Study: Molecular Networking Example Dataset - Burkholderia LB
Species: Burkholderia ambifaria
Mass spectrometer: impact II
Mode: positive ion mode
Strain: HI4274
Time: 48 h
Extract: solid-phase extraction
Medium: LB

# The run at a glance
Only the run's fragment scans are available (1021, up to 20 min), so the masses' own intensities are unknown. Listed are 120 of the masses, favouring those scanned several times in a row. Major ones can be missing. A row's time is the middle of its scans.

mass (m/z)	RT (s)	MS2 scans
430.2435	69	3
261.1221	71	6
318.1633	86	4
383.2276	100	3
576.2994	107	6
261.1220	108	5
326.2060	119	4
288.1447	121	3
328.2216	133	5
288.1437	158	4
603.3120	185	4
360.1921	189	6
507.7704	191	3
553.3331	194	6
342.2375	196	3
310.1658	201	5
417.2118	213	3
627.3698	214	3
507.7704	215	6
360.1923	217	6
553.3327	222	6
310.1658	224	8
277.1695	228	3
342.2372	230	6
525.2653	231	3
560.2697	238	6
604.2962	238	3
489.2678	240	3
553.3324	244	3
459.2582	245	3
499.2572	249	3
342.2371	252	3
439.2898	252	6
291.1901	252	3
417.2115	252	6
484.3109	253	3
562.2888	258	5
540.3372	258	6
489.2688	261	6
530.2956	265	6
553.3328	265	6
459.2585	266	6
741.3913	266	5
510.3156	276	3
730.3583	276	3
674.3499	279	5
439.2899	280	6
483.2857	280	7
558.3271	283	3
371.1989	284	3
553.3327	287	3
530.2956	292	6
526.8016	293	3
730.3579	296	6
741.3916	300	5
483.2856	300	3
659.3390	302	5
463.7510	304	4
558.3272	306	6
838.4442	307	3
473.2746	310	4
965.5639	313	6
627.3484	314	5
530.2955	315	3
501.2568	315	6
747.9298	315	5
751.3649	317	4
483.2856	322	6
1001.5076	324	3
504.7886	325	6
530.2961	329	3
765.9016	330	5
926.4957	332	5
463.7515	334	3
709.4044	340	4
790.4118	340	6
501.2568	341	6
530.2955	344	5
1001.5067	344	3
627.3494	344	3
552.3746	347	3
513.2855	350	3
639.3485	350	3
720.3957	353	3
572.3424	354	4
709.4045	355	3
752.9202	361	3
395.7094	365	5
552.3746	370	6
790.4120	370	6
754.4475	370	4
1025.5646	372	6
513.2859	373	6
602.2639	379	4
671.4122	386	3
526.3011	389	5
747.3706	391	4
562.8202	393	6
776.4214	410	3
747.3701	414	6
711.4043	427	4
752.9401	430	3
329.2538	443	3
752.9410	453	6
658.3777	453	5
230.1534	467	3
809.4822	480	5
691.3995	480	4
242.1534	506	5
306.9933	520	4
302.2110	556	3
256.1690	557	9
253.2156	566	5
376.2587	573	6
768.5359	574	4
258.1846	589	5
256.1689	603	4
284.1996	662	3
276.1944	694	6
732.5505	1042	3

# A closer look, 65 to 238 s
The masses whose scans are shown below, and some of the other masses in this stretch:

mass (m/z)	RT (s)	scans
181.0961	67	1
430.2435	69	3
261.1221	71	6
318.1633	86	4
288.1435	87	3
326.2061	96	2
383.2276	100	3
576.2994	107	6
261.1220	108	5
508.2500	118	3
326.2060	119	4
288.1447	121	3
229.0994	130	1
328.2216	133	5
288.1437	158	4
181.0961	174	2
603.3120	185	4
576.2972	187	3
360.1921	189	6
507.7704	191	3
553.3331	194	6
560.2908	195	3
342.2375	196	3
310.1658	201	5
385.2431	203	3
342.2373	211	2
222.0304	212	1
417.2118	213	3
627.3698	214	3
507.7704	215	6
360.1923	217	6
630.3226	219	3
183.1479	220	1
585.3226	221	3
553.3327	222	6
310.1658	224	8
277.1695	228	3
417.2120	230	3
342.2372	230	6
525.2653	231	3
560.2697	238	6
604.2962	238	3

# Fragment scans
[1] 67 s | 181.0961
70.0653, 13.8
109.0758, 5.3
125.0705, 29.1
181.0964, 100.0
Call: Composition C9H13N2O2+; not identified further.
Assigned peaks:
- m/z 70.0653 C4H8N+
- m/z 109.0758 C6H9N2+
- m/z 125.0705 C6H9N2O+
- m/z 181.0964 C9H13N2O2+ precursor

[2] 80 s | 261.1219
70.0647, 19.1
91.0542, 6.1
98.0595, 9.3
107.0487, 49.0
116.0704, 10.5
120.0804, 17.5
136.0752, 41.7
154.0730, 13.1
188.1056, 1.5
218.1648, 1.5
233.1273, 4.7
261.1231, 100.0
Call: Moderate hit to cyclo(tyrosyl-prolyl), O=C1C(Cc2ccc(O)cc2)N=C(O)C2CCCN12; C14H16N2O3 as [M+H]+. The formula is firmer than the structure. (Carboxylic acids and derivatives).
Assigned peaks:
- m/z 70.0647 C4H8N+
- m/z 98.0595 C5H8NO+
- m/z 107.0487 C7H7O+
- m/z 136.0752 C8H10NO+
- m/z 188.1056 C12H14NO+
- m/z 233.1273 C13H17N2O2+
- m/z 261.1231 C14H17N2O3+ precursor

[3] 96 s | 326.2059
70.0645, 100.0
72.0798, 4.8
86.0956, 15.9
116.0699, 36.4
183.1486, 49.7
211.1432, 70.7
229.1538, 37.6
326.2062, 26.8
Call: Tentatively Pro-Ile-Pro, CCC(C)C(NC(=O)C1CCCN1)C(=O)N1CCCC1C(=O)O or a related isomer (C16H27N3O4, [M+H]+).
Assigned peaks:
- m/z 70.0645 C4H8N+
- m/z 72.0798 C4H10N+
- m/z 86.0956 C5H12N+
- m/z 116.0699 C5H10NO2+
- m/z 183.1486 C10H19N2O+
- m/z 211.1432 C11H19N2O2+
- m/z 229.1538 C11H21N2O3+
- m/z 326.2062 C16H28N3O4+ precursor
Ranked candidates for C16H27N3O4 [M+H]+:
- Pro-Ile-Pro, CCC(C)C(NC(=O)C1CCCN1)C(=O)N1CCCC1C(=O)O (0.39)
- Pro-Leu-Pro, CC(C)CC(NC(=O)C1CCCN1)C(=O)N1CCCC1C(=O)O (0.07)
- Ile-Pro-Pro, CCC(C)C(N)C(=O)N1CCCC1C(=O)N1CCCC1C(=O)O (0.04)
- something else (0.50)

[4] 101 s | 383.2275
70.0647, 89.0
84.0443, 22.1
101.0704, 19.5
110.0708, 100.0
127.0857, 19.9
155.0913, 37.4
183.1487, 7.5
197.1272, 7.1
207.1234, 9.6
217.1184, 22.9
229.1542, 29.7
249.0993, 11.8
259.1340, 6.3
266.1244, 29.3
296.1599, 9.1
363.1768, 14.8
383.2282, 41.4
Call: Best ion formula, uncertain: C18H31N4O5+.
Assigned peaks:
- m/z 70.0647 C4H8N+
- m/z 84.0443 C4H6NO+
- m/z 101.0704 C4H9N2O+
- m/z 110.0708 C5H8N3+
- m/z 127.0857 C6H11N2O+
- m/z 155.0913 C6H11N4O+
- m/z 183.1487 C10H19N2O+
- m/z 197.1272 C10H17N2O2+
- m/z 217.1184 C9H17N2O4+
- m/z 229.1542 C11H21N2O3+
- m/z 259.1340 C16H19O3+
- m/z 296.1599 C14H22N3O4+
- m/z 383.2282 C18H31N4O5+ precursor

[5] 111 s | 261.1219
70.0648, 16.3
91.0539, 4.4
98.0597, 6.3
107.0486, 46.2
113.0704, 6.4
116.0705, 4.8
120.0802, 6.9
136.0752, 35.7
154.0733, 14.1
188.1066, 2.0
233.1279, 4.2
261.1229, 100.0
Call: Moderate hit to cyclo(tyrosyl-prolyl), C1(Cc2ccc(O)cc2)N=C(O)C2CCCN2C1=O; C14H16N2O3 as [M+H]+. The formula is firmer than the structure. Compound class: Organic acids and derivatives > Carboxylic acids and derivatives.
Assigned peaks:
- m/z 70.0648 C4H8N+
- m/z 98.0597 C5H8NO+
- m/z 107.0486 C7H7O+
- m/z 113.0704 C5H9N2O+
- m/z 136.0752 C8H10NO+
- m/z 188.1066 C12H14NO+
- m/z 233.1279 C13H17N2O2+
- m/z 261.1229 C14H17N2O3+ precursor

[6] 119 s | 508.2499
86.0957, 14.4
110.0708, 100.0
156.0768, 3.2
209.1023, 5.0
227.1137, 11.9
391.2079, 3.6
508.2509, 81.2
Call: C22H34N7O7+; most likely C22H33N7O7 as [M+H]+. No structure assigned. Likely class: Polypeptides.
Assigned peaks:
- m/z 86.0957 C5H12N+
- m/z 110.0708 C5H8N3+
- m/z 508.2509 C22H34N7O7+ precursor
Ranked candidates for C22H33N7O7 [M+H]+:
- CCC(C)C(NC(=O)CNC(=O)C1CCC(=O)N1)C(=O)NC(Cc1cnc[nH]1)C(=O)NC(C)C(=O)O (in silico) (0.21)
- something else (0.79)

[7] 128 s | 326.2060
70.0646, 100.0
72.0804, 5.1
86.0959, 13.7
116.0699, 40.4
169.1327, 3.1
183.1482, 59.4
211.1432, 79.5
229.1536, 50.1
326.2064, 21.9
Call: C16H28N3O4+; most likely C16H27N3O4 as [M+H]+. No structure assigned. Likely class: Carboxylic acids and derivatives.
Assigned peaks:
- m/z 70.0646 C4H8N+
- m/z 72.0804 C4H10N+
- m/z 86.0959 C5H12N+
- m/z 116.0699 C5H10NO2+
- m/z 183.1482 C10H19N2O+
- m/z 211.1432 C11H19N2O2+
- m/z 229.1536 C11H21N2O3+
- m/z 326.2064 C16H28N3O4+ precursor
Ranked candidates for C16H27N3O4 [M+H]+:
- Pro-Leu-Pro, CC(C)CC(NC(=O)C1CCCN1)C(=O)N1CCCC1C(=O)O (0.21)
- Pro-Ile-Pro, CCC(C)C(NC(=O)C1CCCN1)C(=O)N1CCCC1C(=O)O (0.18)
- something else (0.61)

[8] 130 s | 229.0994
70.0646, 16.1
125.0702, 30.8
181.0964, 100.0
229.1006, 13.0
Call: C10H17N2O2S+; most likely C10H16N2O2S as [M+H]+. No structure assigned.
Assigned peaks:
- m/z 70.0646 C4H8N+
- m/z 125.0702 C6H9N2O+
- m/z 181.0964 C9H13N2O2+
- m/z 229.1006 C10H17N2O2S+ precursor
Ranked candidates for C10H16N2O2S [M+H]+:
- cyclo(methionylpropyl), CSCCC1NC(=O)C2CCCN2C1=O (0.45)
- something else (0.55)

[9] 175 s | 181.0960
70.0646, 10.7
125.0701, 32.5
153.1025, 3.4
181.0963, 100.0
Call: Composition C9H13N2O2+; not identified further.
Assigned peaks:
- m/z 70.0646 C4H8N+
- m/z 125.0701 C6H9N2O+
- m/z 153.1025 C8H13N2O+
- m/z 181.0963 C9H13N2O2+ precursor

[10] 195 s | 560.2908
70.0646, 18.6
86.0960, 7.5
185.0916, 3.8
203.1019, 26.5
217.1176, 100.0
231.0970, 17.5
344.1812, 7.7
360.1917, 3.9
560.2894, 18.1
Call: C24H42N5O10+; most likely C24H41N5O10 as [M+H]+. No structure assigned. Likely class: Polypeptides.
Assigned peaks:
- m/z 70.0646 C4H8N+
- m/z 86.0960 C5H12N+
- m/z 203.1019 C8H15N2O4+
- m/z 217.1176 C9H17N2O4+
- m/z 231.0970 C9H15N2O5+
- m/z 344.1812 C15H26N3O6+
- m/z 560.2894 C24H42N5O10+ precursor
Ranked candidates for C24H41N5O10 [M+H]+:
- CCC(C)C(NC(=O)C(CCC(=O)O)NC(=O)C(N)C(C)O)C(=O)N1CCCC1C(=O)NC(C(=O)O)C(C)O (in silico) (0.12)
- CC(C)CC(NC(=O)C(CCC(=O)O)NC(=O)C(N)C(C)O)C(=O)N1CCCC1C(=O)NC(C(=O)O)C(C)O (in silico) (0.07)
- something else (0.81)

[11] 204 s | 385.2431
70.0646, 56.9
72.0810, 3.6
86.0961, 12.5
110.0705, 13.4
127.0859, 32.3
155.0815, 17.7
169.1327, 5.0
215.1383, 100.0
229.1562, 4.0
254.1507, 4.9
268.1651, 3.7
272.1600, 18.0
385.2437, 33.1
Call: C18H33N4O5+; most likely C18H32N4O5 as [M+H]+. No structure assigned. Likely class: Polypeptides.
Assigned peaks:
- m/z 70.0646 C4H8N+
- m/z 86.0961 C5H12N+
- m/z 110.0705 C5H8N3+
- m/z 127.0859 C6H11N2O+
- m/z 155.0815 C7H11N2O2+
- m/z 169.1327 C9H17N2O+
- m/z 215.1383 C10H19N2O3+
- m/z 272.1600 C12H22N3O4+
- m/z 385.2437 C18H33N4O5+ precursor
Ranked candidates for C18H32N4O5 [M+H]+:
- CC(C)CC(N)C(=O)NCC(=O)N1CCCC1C(=O)NC(C(=O)O)C(C)C (in silico) (0.11)
- CCC(C)C(N)C(=O)NCC(=O)N1CCCC1C(=O)NC(C(=O)O)C(C)C (in silico) (0.09)
- something else (0.80)

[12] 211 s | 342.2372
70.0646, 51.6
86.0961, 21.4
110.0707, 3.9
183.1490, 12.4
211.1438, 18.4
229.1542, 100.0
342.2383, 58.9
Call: [M+H]+ of diprotin A (C17H31N3O4); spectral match. CCC(C)C(N)C(=O)N1CCCC1C(=O)NC(C(=O)O)C(C)CC Regioisomers cannot be ruled out by MS2. (Carboxylic acids and derivatives).
Assigned peaks:
- m/z 70.0646 C4H8N+
- m/z 86.0961 C5H12N+
- m/z 183.1490 C10H19N2O+
- m/z 211.1438 C11H19N2O2+
- m/z 229.1542 C11H21N2O3+
- m/z 342.2383 C17H32N3O4+ precursor

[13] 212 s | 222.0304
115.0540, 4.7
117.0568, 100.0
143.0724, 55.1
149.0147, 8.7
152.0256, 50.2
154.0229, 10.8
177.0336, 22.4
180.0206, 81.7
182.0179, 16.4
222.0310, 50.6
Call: C11H9ClNO2+; most likely C11H8ClNO2 as [M+H]+. No structure assigned. Likely class: Indoles and derivatives.
Assigned peaks:
- m/z 115.0540 C9H7+
- m/z 149.0147 C9H6Cl+
- m/z 152.0256 C8H7ClN+
- m/z 180.0206 C9H7ClNO+
- m/z 222.0310 C11H9ClNO2+ precursor

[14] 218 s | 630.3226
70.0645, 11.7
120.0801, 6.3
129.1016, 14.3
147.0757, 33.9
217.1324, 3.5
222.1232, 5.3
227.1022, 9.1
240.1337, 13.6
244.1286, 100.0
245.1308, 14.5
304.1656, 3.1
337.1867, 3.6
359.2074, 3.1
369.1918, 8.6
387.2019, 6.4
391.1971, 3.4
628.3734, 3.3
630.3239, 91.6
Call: C30H44N7O8+; most likely C30H43N7O8 as [M+H]+. No structure assigned. Likely class: Polypeptides.
Assigned peaks:
- m/z 70.0645 C4H8N+
- m/z 120.0801 C8H10N+
- m/z 129.1016 C6H13N2O+
- m/z 147.0757 C5H11N2O3+
- m/z 222.1232 C11H16N3O2+
- m/z 240.1337 C11H18N3O3+
- m/z 630.3239 C30H44N7O8+ precursor
Ranked candidates for C30H43N7O8 [M+H]+:
- NCCCCC(NC(=O)C1CCC(=O)N1)C(=O)NC(Cc1ccccc1)C(=O)N1CCCC1C(=O)NC(CCC(N)=O)C(=O)O (in silico) (0.23)
- something else (0.77)

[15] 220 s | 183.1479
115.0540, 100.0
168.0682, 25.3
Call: Composition C10H19N2O+; not identified further. May be an in-source fragment.

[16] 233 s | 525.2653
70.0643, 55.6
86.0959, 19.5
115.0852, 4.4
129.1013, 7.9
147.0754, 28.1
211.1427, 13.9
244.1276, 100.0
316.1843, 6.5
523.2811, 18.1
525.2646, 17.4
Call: C23H37N6O8+; most likely C23H36N6O8 as [M+H]+. No structure assigned. Likely class: Polypeptides.
Assigned peaks:
- m/z 70.0643 C4H8N+
- m/z 86.0959 C5H12N+
- m/z 115.0852 C5H11N2O+
- m/z 129.1013 C6H13N2O+
- m/z 147.0754 C5H11N2O3+
- m/z 211.1427 C11H19N2O2+
- m/z 244.1276 C10H18N3O4+
- m/z 525.2646 C23H37N6O8+ precursor
Ranked candidates for C23H36N6O8 [M+H]+:
- CC(C)CC(NC(=O)CNC(=O)C1CCC(=O)N1)C(=O)N1CCCC1C(=O)NC(CCC(N)=O)C(=O)O (in silico) (0.09)
- CCC(C)C(NC(=O)CNC(=O)C1CCC(=O)N1)C(=O)N1CCCC1C(=O)NC(CCC(N)=O)C(=O)O (in silico) (0.04)
- something else (0.87)

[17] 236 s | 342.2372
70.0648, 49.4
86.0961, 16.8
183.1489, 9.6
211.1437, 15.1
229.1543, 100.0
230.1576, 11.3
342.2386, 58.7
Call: Neutral formula C17H31N3O4 ([M+H]+); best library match diprotin A, SMILES CCC(C)C(N)C(=O)N1CCCC1C(=O)NC(C(=O)O)C(C)CC. Stereochemistry is not determined. Belongs to Organic acids and derivatives > Carboxylic acids and derivatives.
Assigned peaks:
- m/z 70.0648 C4H8N+
- m/z 86.0961 C5H12N+
- m/z 183.1489 C10H19N2O+
- m/z 211.1437 C11H19N2O2+
- m/z 229.1543 C11H21N2O3+
- m/z 342.2386 C17H32N3O4+ precursor

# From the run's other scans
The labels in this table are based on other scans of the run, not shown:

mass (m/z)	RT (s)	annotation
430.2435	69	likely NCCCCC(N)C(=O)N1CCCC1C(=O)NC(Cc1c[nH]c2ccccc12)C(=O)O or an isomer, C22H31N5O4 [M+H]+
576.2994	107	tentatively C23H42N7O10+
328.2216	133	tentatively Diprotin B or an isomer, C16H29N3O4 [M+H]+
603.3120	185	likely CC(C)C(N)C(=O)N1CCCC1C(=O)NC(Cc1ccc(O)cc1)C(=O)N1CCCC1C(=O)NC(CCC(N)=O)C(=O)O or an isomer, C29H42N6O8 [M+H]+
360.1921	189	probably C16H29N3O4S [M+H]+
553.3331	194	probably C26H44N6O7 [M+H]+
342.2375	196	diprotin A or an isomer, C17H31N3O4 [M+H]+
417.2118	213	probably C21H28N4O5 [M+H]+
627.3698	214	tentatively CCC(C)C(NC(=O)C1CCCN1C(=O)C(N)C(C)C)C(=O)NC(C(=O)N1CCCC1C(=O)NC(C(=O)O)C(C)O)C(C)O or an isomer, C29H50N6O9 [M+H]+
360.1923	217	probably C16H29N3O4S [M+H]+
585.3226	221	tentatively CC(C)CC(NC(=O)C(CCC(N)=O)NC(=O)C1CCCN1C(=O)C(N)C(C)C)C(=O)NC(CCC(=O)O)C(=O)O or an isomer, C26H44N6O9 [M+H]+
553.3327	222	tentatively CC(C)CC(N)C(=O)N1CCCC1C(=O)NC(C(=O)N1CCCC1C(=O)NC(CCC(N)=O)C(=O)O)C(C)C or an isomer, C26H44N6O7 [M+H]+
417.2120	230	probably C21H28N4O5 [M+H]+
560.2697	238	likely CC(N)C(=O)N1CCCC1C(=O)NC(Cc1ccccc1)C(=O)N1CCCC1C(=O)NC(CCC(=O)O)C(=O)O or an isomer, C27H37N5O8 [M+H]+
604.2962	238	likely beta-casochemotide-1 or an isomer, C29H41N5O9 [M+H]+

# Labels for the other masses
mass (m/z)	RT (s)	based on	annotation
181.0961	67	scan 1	C9H13N2O2+
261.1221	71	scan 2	tentatively cyclo(tyrosyl-prolyl) or an isomer, C14H16N2O3 [M+H]+
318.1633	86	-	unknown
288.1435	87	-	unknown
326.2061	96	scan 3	tentatively Pro-Ile-Pro or an isomer, C16H27N3O4 [M+H]+
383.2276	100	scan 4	tentatively C18H31N4O5+
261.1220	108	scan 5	tentatively cyclo(tyrosyl-prolyl) or an isomer, C14H16N2O3 [M+H]+
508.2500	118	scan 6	probably C22H33N7O7 [M+H]+
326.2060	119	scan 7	probably C16H27N3O4 [M+H]+
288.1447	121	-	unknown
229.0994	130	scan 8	probably C10H16N2O2S [M+H]+
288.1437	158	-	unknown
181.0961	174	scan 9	C9H13N2O2+
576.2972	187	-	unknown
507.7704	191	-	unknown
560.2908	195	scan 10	probably C24H41N5O10 [M+H]+
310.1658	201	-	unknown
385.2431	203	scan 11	probably C18H32N4O5 [M+H]+
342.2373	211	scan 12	putatively diprotin A or an isomer, C17H31N3O4 [M+H]+
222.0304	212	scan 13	probably C11H8ClNO2 [M+H]+
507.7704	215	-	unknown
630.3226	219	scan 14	probably C30H43N7O8 [M+H]+
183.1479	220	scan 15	probably C10H19N2O+
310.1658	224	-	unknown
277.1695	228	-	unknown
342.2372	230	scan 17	putatively diprotin A or an isomer, C17H31N3O4 [M+H]+
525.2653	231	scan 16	probably C23H36N6O8 [M+H]+